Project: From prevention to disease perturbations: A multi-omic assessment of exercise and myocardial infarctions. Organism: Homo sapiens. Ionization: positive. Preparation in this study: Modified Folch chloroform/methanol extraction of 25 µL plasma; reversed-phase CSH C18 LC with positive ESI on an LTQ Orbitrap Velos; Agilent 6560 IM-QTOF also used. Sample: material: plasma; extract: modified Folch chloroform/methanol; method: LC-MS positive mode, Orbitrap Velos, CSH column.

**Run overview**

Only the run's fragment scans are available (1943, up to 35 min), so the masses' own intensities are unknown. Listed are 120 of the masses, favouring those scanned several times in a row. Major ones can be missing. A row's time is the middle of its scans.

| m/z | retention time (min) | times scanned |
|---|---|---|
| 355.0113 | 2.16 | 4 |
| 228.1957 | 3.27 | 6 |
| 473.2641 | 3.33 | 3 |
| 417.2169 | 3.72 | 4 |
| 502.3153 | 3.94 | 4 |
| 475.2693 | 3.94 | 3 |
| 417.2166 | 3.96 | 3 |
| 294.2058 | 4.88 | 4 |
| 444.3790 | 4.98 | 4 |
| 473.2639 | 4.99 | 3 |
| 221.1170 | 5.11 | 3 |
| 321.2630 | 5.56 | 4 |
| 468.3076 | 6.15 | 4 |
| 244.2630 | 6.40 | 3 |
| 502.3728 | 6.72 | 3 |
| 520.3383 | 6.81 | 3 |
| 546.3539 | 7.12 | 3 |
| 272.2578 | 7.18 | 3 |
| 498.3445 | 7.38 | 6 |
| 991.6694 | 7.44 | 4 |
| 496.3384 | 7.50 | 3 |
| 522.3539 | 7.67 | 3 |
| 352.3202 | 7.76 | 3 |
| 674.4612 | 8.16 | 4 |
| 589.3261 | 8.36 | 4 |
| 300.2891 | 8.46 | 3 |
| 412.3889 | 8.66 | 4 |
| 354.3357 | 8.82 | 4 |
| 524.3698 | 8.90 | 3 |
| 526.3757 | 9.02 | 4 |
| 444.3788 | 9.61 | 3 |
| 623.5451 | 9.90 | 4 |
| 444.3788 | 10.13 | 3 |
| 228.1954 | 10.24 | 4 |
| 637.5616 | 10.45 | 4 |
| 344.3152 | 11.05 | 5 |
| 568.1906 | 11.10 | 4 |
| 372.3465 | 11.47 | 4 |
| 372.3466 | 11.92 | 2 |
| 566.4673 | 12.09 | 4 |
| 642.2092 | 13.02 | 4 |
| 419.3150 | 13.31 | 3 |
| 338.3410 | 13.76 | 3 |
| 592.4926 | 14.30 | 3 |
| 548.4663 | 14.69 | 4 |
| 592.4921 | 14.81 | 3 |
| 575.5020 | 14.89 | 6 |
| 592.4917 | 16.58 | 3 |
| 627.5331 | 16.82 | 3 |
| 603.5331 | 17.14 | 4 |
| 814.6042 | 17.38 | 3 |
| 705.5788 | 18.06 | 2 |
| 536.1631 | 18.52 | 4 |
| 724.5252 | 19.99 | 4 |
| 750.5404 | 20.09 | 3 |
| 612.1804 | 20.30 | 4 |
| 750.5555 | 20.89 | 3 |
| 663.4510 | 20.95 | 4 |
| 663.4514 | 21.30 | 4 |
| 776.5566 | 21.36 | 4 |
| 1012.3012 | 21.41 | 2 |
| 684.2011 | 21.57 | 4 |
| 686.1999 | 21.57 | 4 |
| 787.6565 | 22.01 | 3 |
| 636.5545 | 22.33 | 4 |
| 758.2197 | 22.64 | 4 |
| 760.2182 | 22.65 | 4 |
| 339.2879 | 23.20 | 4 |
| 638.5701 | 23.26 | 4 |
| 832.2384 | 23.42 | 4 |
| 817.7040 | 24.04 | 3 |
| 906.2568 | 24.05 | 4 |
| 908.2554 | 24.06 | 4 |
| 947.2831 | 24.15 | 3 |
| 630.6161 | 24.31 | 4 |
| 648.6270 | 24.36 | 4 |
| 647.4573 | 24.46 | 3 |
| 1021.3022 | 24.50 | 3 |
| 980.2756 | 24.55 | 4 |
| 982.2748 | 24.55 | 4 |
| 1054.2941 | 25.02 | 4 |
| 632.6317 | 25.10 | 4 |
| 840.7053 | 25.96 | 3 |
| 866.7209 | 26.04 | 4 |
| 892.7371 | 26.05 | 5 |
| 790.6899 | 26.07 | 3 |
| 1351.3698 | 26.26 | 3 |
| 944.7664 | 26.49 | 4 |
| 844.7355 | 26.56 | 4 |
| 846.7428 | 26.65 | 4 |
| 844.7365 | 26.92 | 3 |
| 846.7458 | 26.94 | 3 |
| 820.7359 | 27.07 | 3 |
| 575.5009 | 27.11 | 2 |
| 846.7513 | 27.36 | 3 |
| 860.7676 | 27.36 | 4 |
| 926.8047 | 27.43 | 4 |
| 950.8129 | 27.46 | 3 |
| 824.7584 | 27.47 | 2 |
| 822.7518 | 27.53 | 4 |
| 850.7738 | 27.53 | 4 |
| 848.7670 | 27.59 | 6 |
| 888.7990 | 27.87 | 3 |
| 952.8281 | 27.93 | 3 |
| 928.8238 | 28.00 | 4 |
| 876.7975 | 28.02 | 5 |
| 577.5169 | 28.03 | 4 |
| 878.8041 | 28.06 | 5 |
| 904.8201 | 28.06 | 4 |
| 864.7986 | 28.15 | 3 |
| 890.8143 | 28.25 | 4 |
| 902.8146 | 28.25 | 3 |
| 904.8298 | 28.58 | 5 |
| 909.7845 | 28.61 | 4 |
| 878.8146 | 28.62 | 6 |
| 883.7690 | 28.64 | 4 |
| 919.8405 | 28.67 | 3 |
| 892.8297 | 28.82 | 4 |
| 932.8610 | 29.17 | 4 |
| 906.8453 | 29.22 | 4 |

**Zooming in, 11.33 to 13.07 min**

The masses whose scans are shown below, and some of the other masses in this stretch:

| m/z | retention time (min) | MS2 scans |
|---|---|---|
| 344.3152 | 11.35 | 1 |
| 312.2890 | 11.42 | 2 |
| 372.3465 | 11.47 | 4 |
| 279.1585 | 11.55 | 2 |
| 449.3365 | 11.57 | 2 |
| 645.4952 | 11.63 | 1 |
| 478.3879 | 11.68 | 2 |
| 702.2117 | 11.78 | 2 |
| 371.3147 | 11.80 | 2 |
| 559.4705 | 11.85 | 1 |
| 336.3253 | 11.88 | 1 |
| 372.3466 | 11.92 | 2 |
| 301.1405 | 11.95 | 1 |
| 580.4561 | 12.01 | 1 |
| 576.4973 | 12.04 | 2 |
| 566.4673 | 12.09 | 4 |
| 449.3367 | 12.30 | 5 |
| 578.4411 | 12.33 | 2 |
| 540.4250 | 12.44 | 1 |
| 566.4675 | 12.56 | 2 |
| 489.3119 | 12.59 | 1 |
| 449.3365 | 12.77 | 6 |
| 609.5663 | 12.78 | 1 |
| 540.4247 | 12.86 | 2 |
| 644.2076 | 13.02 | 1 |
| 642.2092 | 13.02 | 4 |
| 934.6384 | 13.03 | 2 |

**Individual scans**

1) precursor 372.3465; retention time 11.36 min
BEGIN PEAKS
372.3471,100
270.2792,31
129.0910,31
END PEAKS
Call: The ion is C22H46NO3+. A better scan would help confirm this.
Peak formulas, by exact mass: 129.0910 C7H13O2+; 270.2792 C17H36NO+; 372.3471 precursor

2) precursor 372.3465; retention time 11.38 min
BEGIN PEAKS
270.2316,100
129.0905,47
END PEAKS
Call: Ion formula probably C22H46NO3+. A better scan would help confirm this.

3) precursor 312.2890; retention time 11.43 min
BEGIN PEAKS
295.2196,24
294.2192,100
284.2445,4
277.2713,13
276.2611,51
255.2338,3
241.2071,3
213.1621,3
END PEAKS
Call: Ion formula probably C19H38NO2+. Some main peaks are unassigned, so the spectrum may be mixed.

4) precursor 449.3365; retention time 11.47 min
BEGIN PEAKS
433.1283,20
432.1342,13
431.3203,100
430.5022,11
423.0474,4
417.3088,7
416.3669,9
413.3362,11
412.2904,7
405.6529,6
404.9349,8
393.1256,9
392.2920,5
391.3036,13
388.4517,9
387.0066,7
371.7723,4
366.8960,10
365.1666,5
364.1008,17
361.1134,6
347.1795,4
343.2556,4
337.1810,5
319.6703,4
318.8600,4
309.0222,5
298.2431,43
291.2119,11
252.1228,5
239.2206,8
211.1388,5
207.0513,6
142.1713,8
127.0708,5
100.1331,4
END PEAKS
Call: Ion formula probably C26H45N2O4+.

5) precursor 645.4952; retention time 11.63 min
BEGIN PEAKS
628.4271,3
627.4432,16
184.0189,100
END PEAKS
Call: Ion formula probably C35H70N2O6P+.

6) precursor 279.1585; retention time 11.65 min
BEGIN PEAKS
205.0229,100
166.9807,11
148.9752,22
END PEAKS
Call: Ion formula probably C16H23O4+. A better scan would help confirm this. Some main peaks are unassigned, so the spectrum may be mixed.

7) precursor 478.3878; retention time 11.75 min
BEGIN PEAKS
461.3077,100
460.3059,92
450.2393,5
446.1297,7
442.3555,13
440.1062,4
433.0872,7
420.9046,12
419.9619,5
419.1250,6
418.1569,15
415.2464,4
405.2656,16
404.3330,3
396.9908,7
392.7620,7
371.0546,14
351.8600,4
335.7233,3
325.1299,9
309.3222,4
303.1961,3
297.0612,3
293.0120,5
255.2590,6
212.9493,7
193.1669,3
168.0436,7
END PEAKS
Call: Ion formula probably C29H52NO4+. Some main peaks are unassigned, so the spectrum may be mixed.

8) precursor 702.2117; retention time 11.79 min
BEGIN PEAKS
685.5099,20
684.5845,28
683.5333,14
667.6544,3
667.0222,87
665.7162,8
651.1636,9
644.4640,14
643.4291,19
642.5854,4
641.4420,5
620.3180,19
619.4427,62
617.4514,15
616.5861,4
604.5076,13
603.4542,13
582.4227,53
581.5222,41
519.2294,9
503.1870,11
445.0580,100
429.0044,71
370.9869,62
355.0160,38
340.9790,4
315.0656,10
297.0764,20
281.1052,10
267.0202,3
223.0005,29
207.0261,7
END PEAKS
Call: Likely siloxane background ion. A better scan would help confirm this.

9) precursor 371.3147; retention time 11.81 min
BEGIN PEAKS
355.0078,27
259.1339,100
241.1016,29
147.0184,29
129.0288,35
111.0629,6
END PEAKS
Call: The ion is C22H43O4+. A better scan would help confirm this. Some main peaks are unassigned, so the spectrum may be mixed.

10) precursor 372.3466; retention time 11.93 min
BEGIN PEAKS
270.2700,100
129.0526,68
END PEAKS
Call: Ion formula probably C22H46NO3+. A better scan would help confirm this. Some main peaks are unassigned, so the spectrum may be mixed.

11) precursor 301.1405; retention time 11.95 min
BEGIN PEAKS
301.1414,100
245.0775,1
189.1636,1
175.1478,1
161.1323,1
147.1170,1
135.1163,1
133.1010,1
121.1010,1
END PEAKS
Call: Ion C16H22NaO4+, likely [M+Na]+ of C16H22O4; structure open.
Peak formulas, by exact mass: 121.1010 C9H13+; 133.1010 C10H13+; 135.1163 C10H15+; 147.1170 C11H15+; 161.1323 C12H17+; 175.1478 C13H19+; 189.1636 C14H21+; 245.0775 C12H14NaO4+; 301.1414 precursor
Structure candidates for C16H22O4 [M+Na]+, most likely first: 0.22 Diisobutyl phthalate, CC(C)COC(=O)c1ccccc1C(=O)OCC(C)C; 0.08 Dibutyl terephthalate, CCCCOC(=O)c1ccc(C(=O)OCCCC)cc1; 0.70 something else

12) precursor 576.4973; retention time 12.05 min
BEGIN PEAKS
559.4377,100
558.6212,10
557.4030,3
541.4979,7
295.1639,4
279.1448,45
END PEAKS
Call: Ion formula probably C36H66NO4+. A better scan would help confirm this. Some main peaks are unassigned, so the spectrum may be mixed.

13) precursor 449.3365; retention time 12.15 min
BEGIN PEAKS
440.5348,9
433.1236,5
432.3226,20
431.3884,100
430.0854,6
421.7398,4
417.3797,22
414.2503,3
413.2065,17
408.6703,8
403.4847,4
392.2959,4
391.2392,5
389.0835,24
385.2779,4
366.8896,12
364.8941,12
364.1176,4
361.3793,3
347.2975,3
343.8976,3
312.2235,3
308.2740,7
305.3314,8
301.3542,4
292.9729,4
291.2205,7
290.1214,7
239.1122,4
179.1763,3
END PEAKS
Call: Ion formula probably C26H45N2O4+. A better scan would help confirm this. Some main peaks are unassigned, so the spectrum may be mixed.

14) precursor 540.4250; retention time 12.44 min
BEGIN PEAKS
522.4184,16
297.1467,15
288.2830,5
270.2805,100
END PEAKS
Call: Ion formula probably C31H58NO6+. A better scan would help confirm this.

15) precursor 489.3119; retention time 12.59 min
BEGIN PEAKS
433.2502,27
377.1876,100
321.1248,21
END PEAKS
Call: Ion C29H46O4P+, likely [M+H]+ of C29H45O4P; structure open.
Peak formulas, by exact mass: 321.1248 C17H22O4P+; 377.1876 C21H30O4P+; 433.2502 C25H38O4P+
Structure candidates for C29H45O4P [M+H]+, most likely first: 0.37 bis(2,4-ditert-butylphenyl) methyl phosphate, COP(=O)(Oc1ccc(C(C)(C)C)cc1C(C)(C)C)Oc1ccc(C(C)(C)C)cc1C(C)(C)C; 0.63 something else

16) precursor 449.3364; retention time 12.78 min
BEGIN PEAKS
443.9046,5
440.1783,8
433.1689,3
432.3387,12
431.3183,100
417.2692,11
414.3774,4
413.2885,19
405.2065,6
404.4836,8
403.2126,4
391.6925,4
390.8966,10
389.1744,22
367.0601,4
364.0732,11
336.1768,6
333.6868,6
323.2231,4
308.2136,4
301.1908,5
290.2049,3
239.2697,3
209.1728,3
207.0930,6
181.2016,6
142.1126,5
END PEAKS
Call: Ion formula probably C26H45N2O4+. Some main peaks are unassigned, so the spectrum may be mixed.

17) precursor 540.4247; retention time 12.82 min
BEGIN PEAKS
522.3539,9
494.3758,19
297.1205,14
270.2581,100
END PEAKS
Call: Ion formula probably C31H58NO6+. A better scan would help confirm this. Some main peaks are unassigned, so the spectrum may be mixed.

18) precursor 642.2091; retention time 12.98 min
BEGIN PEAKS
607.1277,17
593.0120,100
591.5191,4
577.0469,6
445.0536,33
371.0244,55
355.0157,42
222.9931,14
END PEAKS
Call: Likely siloxane background ion. A better scan would help confirm this.

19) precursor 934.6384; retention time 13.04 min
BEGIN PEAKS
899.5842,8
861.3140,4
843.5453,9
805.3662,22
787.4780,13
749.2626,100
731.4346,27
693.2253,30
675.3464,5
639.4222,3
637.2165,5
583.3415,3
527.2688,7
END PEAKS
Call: Ion formula probably C56H88NO10+. A better scan would help confirm this. Some main peaks are unassigned, so the spectrum may be mixed.

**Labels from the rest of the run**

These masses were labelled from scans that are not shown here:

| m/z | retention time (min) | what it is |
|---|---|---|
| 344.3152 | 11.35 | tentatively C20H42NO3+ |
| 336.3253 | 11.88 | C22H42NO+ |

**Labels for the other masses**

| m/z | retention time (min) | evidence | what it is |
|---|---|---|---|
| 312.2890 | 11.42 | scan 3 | tentatively C19H38NO2+ (the spectrum may be mixed) |
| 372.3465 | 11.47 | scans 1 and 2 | probably C22H46NO3+ |
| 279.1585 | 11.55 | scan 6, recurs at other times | tentatively C16H23O4+ (the spectrum may be mixed) (perhaps background, or a peak's tail) |
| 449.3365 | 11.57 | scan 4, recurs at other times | tentatively C26H45N2O4+ (perhaps background, or a peak's tail) |
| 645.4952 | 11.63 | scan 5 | tentatively C35H70N2O6P+ |
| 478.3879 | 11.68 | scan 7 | tentatively C29H52NO4+ (the spectrum may be mixed) |
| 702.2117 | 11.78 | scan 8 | probably a siloxane background ion |
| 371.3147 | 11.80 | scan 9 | probably C22H43O4+ (the spectrum may be mixed) |
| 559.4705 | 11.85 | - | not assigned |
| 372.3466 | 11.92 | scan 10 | tentatively C22H46NO3+ (the spectrum may be mixed) |
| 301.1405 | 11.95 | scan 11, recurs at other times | probably C16H22O4 [M+Na]+ (perhaps background, or a peak's tail) |
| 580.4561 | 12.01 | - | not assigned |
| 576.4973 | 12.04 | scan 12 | tentatively C36H66NO4+ (the spectrum may be mixed) |
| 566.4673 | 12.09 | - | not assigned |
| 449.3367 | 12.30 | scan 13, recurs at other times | tentatively C26H45N2O4+ (the spectrum may be mixed) (perhaps background, or a peak's tail) |
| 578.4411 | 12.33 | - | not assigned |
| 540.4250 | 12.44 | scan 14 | tentatively C31H58NO6+ |
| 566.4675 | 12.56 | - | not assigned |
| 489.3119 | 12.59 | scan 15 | probably C29H45O4P [M+H]+ |
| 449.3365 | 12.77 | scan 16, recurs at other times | tentatively C26H45N2O4+ (the spectrum may be mixed) (perhaps background, or a peak's tail) |
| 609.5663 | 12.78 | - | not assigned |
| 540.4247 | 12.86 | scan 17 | tentatively C31H58NO6+ (the spectrum may be mixed) |
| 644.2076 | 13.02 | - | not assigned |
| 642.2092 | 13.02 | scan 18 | probably a siloxane background ion |
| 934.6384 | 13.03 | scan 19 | tentatively C56H88NO10+ (the spectrum may be mixed) |